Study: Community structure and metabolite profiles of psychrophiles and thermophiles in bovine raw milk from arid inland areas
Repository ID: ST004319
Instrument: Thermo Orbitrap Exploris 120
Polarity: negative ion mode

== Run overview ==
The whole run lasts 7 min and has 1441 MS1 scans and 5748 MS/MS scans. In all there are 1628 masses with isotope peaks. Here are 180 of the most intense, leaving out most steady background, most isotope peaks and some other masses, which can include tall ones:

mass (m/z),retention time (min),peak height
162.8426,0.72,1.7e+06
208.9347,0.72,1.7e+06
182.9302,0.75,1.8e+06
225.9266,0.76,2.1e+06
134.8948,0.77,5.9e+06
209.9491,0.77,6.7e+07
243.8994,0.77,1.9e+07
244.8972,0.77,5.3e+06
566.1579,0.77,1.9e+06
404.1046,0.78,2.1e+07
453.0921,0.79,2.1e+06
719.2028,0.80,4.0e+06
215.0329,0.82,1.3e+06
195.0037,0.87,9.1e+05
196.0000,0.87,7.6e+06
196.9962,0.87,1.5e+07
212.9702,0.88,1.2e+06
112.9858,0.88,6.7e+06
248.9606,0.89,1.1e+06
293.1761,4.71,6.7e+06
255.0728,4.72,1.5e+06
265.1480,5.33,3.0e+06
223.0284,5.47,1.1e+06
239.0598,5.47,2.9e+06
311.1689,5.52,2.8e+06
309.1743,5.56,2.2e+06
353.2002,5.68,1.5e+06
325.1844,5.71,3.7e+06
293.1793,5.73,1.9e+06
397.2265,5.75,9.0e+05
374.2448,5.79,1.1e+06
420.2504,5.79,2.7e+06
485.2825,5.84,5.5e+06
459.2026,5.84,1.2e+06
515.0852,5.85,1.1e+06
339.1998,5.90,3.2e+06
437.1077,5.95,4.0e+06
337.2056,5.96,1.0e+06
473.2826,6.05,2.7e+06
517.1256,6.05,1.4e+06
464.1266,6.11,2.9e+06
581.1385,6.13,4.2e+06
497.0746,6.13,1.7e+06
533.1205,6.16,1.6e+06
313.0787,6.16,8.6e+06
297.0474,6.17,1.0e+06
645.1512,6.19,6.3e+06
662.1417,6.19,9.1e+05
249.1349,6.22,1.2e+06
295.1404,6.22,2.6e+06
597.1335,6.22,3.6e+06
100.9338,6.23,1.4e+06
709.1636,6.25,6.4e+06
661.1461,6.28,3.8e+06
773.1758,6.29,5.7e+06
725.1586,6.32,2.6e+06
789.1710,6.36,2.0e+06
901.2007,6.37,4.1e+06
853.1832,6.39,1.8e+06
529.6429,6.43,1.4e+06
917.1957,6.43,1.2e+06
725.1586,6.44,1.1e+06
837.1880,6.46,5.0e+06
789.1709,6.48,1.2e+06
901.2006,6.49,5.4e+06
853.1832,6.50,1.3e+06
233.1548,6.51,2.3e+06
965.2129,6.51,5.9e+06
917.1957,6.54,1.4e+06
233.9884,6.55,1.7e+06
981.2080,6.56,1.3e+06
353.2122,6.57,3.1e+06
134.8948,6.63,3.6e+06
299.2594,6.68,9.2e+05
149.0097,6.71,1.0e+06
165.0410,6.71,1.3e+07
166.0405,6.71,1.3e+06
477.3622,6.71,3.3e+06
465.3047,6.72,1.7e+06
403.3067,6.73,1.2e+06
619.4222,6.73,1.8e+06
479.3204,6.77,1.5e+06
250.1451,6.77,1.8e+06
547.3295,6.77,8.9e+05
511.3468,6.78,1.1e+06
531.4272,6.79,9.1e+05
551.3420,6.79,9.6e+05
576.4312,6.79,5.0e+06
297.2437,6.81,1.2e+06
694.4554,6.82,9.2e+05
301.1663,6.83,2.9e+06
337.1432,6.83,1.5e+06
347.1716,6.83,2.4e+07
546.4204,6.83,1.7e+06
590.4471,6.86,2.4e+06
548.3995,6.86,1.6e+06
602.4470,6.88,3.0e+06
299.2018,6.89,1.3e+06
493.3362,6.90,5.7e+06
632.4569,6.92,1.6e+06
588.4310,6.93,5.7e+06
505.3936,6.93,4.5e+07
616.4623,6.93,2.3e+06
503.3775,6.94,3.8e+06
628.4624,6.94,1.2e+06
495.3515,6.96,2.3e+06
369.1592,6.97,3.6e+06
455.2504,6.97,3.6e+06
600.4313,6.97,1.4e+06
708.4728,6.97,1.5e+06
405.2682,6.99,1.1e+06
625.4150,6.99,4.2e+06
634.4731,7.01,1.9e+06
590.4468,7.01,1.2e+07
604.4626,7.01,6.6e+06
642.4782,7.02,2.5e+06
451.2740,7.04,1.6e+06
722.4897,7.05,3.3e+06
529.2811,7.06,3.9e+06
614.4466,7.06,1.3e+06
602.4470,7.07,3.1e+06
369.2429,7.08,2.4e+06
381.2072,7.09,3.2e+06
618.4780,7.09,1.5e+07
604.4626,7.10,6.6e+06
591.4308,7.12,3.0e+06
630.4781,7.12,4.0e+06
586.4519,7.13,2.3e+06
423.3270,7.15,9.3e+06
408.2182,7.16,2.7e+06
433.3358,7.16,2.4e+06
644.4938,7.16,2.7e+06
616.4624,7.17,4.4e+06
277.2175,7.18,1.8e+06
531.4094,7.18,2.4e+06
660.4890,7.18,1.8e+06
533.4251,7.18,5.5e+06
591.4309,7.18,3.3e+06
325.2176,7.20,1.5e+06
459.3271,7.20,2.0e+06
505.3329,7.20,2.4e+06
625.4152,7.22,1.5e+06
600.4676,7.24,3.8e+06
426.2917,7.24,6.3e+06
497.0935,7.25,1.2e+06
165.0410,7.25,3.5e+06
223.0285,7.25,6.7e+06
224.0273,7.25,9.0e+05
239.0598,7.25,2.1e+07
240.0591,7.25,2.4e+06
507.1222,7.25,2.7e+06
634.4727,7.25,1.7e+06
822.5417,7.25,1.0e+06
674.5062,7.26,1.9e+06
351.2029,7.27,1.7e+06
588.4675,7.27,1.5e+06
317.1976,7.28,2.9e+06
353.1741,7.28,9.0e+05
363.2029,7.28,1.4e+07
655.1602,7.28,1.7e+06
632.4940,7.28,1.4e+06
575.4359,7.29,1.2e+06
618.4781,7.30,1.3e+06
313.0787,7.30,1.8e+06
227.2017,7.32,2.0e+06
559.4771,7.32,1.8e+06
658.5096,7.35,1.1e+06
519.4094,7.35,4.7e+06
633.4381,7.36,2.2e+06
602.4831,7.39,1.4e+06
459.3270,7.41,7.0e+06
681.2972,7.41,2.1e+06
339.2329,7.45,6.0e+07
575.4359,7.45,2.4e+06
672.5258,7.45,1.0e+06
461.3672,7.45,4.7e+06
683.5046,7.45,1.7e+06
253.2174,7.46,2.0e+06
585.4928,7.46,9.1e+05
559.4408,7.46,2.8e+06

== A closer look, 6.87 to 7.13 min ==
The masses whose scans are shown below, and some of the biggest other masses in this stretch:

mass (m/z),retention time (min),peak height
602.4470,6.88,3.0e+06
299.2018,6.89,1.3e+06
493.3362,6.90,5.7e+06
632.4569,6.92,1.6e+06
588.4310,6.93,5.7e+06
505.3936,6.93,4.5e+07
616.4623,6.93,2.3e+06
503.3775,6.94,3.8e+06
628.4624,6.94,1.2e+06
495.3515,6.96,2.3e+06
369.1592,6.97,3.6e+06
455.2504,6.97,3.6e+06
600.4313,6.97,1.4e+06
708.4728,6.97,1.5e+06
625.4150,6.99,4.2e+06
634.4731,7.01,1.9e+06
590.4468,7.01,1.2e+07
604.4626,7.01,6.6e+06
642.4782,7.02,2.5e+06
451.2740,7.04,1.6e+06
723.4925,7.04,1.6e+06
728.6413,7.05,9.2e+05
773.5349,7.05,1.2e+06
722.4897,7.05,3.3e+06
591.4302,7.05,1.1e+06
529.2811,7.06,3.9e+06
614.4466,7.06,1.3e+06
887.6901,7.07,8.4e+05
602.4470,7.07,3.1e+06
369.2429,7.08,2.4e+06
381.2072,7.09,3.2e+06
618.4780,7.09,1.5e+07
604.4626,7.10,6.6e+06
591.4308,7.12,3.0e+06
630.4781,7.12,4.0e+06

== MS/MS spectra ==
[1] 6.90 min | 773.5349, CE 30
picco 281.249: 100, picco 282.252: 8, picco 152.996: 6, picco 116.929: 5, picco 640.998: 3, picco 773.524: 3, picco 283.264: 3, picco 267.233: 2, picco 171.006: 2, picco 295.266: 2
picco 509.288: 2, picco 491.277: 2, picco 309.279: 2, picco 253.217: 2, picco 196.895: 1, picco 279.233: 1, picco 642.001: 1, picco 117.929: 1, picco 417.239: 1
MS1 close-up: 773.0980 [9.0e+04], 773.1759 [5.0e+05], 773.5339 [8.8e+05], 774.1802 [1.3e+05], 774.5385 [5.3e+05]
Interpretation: Lipid: PG 18:1_18:1 (C42H79O10P, [M-H]-).
Peak assignments: 281.249 C18H33O2-; 152.996 C3H6O5P-

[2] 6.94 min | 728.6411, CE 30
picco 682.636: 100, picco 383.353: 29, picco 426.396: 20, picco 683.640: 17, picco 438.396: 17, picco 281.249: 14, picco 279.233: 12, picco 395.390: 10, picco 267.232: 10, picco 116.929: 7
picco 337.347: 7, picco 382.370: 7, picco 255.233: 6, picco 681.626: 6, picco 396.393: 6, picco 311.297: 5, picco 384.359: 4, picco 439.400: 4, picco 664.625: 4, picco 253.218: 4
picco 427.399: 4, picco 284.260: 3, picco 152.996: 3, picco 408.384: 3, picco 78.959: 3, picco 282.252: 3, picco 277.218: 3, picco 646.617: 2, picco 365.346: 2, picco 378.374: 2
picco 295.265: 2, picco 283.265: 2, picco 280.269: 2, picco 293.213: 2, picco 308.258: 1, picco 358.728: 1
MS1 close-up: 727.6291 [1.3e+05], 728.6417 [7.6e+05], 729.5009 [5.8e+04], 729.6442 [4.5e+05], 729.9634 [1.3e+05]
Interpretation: Ion formula C43H86NO7-; adduct and structure open. (p = 1.00). Likely class: Sphingolipids.
Peak assignments: 682.636 C42H84NO5- (CH2O2 lost); 664.625 C42H82NO4- (CH2O2 + H2O lost); 438.396 C27H52NO3-; 426.396 C26H52NO3-; 395.390 C26H51O2-; 383.353 C24H47O3-; 382.370 C24H48NO2-; 337.347 C23H45O-; 311.297 C20H39O2-; 281.249 C18H33O2-; 279.233 C18H31O2-; 255.233 C16H31O2-; 253.218 C16H29O2-

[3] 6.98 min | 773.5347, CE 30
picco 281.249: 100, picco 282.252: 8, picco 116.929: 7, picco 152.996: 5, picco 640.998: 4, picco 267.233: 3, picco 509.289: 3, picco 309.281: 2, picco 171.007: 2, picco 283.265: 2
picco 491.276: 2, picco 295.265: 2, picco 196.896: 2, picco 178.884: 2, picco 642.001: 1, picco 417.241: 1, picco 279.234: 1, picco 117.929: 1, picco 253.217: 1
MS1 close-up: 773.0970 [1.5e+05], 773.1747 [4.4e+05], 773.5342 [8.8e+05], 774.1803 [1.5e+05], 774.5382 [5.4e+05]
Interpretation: Level 3: PG 18:1_18:1 | C42H79O10P | [M-H]-.
Peak assignments: 281.249 C18H33O2-; 152.996 C3H6O5P-

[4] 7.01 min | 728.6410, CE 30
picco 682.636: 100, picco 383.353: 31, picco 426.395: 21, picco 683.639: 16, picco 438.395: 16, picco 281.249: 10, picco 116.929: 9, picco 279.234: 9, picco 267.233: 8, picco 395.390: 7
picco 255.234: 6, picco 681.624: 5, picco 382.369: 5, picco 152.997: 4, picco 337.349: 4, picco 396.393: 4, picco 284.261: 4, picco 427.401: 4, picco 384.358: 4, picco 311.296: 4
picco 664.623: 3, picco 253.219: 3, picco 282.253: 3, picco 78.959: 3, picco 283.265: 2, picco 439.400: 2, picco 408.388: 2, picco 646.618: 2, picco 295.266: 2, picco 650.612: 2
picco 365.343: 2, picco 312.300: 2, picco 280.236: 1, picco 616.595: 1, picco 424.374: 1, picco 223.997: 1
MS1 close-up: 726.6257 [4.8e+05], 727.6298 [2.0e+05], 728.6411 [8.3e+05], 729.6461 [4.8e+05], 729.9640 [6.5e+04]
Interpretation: Ion formula C43H86NO7-; adduct and structure open. (p = 1.00). Likely class: Sphingolipids.
Peak assignments: 682.636 C42H84NO5- (CH2O2 lost); 438.395 C27H52NO3-; 426.395 C26H52NO3-; 395.390 C26H51O2-; 383.353 C24H47O3-; 382.369 C24H48NO2-; 281.249 C18H33O2-; 279.234 C18H31O2-; 267.233 C17H31O2-; 255.234 C16H31O2-

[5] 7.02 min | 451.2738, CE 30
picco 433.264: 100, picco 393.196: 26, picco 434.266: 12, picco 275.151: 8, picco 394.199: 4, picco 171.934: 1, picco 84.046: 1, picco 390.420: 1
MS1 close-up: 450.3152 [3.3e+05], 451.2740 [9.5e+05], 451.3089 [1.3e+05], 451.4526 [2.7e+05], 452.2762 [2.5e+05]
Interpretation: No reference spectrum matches. Tentative formulas, best first: C22H43O7S-, score 0.16. Losses from the precursor: H2O to 433.264.

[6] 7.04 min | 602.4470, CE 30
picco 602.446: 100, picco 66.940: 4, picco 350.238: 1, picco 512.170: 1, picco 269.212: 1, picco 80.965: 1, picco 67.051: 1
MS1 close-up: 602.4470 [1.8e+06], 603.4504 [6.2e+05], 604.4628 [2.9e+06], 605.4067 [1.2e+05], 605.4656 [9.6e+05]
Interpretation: Ion formula probably C33H64NO6S-.

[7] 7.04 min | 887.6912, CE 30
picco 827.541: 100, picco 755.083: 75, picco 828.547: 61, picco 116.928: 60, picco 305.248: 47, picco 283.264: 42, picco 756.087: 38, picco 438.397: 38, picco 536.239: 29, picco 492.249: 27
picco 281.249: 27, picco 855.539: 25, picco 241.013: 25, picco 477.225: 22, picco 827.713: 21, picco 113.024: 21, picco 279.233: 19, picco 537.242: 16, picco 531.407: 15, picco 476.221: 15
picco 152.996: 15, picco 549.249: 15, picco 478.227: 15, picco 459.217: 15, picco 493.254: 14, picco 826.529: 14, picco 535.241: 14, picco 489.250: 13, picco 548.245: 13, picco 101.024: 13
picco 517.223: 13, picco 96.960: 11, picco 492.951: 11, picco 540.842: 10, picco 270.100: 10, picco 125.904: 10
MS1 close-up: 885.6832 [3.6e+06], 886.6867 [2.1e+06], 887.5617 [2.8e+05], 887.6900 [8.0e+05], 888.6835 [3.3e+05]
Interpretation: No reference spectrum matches. No confident formula.

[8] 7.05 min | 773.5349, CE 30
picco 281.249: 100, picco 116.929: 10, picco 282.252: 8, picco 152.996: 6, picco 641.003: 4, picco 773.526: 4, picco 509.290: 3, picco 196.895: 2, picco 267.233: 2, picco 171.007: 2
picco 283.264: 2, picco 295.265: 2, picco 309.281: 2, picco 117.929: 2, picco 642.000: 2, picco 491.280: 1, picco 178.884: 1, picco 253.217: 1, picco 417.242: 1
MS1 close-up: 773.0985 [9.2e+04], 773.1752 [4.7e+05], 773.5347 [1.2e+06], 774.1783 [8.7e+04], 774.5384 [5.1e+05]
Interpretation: [M-H]- of PG 18:1_18:1, C42H79O10P (rule-based lipid annotation).
Peak assignments: 281.249 C18H33O2-; 152.996 C3H6O5P-

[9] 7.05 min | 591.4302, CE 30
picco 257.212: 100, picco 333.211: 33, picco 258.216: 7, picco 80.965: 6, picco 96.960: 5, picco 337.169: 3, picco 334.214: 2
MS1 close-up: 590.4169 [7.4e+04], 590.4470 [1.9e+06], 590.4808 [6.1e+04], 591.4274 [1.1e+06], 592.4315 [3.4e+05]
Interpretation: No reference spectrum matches. Tentative formulas, best first: C32H63O7S-, score 0.11.

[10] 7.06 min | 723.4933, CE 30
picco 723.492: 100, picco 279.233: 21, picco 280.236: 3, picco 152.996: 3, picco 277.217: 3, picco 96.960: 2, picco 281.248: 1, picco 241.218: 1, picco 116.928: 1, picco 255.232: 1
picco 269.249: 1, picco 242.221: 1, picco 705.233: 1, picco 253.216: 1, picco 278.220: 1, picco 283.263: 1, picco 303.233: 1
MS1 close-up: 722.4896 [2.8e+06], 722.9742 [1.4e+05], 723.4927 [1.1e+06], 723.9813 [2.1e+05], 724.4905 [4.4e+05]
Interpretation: Ion formula probably C39H73NaO8P-. Another ion of the same compound would help confirm this. (p = 0.51).
Peak assignments: 723.492 C39H73NaO8P- (precursor); 279.233 C18H31O2-; 277.217 C18H29O2-; 269.249 C17H33O2-; 241.218 C15H29O2-

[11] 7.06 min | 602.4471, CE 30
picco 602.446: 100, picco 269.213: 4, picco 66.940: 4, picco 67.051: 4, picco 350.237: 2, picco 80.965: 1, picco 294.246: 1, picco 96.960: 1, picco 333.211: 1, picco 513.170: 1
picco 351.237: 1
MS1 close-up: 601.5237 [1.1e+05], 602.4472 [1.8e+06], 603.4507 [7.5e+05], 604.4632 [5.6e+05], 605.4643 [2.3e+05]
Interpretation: Tentatively CCCCCCCCC=CCCCCC(O)C(=O)NC(CS(=O)(=O)O)C(O)CCCCCCCCCCCCCC or a related isomer (C33H65NO6S, [M-H]-).

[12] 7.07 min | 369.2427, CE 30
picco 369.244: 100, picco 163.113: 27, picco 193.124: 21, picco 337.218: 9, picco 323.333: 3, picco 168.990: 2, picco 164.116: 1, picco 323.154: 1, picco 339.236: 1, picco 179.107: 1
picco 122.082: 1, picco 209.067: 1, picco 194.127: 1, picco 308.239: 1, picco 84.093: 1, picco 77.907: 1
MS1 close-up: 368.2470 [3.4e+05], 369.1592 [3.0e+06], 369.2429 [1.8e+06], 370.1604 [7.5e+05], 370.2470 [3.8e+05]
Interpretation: Likely formula C24H34O3 ([M-H]-, ion C24H33O3-). (p = 0.99).
Peak assignments: 369.244 C24H33O3- (precursor); 337.218 C23H29O2- (CH4O lost); 193.124 C12H17O2-; 163.113 C11H15O-

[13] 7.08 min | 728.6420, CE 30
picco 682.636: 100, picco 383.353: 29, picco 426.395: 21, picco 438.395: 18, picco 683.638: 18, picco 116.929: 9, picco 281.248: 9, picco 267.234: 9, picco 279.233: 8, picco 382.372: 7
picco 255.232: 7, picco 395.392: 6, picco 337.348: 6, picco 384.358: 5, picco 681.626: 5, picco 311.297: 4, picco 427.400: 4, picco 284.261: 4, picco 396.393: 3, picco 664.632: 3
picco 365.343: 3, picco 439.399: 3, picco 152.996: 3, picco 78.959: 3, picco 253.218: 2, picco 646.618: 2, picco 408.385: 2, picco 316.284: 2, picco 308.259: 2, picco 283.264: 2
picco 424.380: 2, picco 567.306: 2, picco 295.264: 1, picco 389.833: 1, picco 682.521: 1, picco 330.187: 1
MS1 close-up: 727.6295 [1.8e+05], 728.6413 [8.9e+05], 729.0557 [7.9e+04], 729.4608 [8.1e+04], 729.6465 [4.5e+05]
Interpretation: Ion formula C43H86NO7-; adduct and structure open. (p = 0.98). Likely class: Sphingolipids.
Peak assignments: 682.636 C42H84NO5- (CH2O2 lost); 438.395 C27H52NO3-; 426.395 C26H52NO3-; 395.392 C26H51O2-; 383.353 C24H47O3-; 337.348 C23H45O-; 311.297 C20H39O2-; 279.233 C18H31O2-; 267.234 C17H31O2-

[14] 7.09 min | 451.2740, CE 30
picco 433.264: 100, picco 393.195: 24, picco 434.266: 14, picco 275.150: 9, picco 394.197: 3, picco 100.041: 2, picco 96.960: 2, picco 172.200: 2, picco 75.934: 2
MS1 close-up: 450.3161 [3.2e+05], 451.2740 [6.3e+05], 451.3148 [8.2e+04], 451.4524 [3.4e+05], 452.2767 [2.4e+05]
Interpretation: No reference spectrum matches. Tentative formulas, best first: C22H43O7S-, score 0.15. Losses from the precursor: H2O to 433.264.

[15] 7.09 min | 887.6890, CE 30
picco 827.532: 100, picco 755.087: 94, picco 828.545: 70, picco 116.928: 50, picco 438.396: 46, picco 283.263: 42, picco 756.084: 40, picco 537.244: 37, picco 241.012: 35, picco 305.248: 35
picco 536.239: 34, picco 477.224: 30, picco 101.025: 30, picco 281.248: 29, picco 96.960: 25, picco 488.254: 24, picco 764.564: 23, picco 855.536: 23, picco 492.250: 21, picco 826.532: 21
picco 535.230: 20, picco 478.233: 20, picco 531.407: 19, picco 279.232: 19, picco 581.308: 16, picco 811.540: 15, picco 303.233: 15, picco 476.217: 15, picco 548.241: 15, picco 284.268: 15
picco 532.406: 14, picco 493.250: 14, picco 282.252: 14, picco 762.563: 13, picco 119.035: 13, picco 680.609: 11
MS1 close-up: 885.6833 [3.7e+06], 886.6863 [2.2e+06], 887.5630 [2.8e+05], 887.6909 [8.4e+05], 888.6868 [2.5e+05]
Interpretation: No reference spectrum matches. No confident formula.

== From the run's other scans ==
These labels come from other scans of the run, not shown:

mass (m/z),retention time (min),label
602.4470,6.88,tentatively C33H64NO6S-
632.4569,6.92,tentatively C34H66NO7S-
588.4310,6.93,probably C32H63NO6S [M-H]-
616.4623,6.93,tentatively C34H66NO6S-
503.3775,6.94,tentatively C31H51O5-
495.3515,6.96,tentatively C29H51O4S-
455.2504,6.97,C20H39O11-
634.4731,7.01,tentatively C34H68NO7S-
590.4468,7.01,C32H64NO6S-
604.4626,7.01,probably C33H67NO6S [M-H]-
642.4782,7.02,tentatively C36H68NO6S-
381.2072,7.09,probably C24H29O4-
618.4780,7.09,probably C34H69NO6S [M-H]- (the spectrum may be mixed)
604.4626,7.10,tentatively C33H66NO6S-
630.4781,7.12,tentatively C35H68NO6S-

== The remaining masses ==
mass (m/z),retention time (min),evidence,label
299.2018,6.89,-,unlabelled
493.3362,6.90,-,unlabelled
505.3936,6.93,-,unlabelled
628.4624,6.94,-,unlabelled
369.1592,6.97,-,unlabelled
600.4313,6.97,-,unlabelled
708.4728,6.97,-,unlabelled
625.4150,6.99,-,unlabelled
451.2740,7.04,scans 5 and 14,unlabelled
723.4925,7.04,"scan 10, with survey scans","probably an isotope peak of 722.4897, and not the ion that its scan alone suggests"
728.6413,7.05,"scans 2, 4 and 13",C43H86NO7-
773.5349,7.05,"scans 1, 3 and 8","PG 18:1_18:1 or its isomer BMP, C42H79O10P [M-H]-"
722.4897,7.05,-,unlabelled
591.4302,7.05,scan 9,unlabelled
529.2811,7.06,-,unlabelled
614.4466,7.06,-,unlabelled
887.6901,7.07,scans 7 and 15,unlabelled
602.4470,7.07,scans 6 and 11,"tentatively CCCCCCCCC=CCCCCC(O)C(=O)NC(CS(=O)(=O)O)C(O)CCCCCCCCCCCCCC or an isomer, C33H65NO6S [M-H]-"
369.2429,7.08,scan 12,probably C24H34O3 [M-H]-
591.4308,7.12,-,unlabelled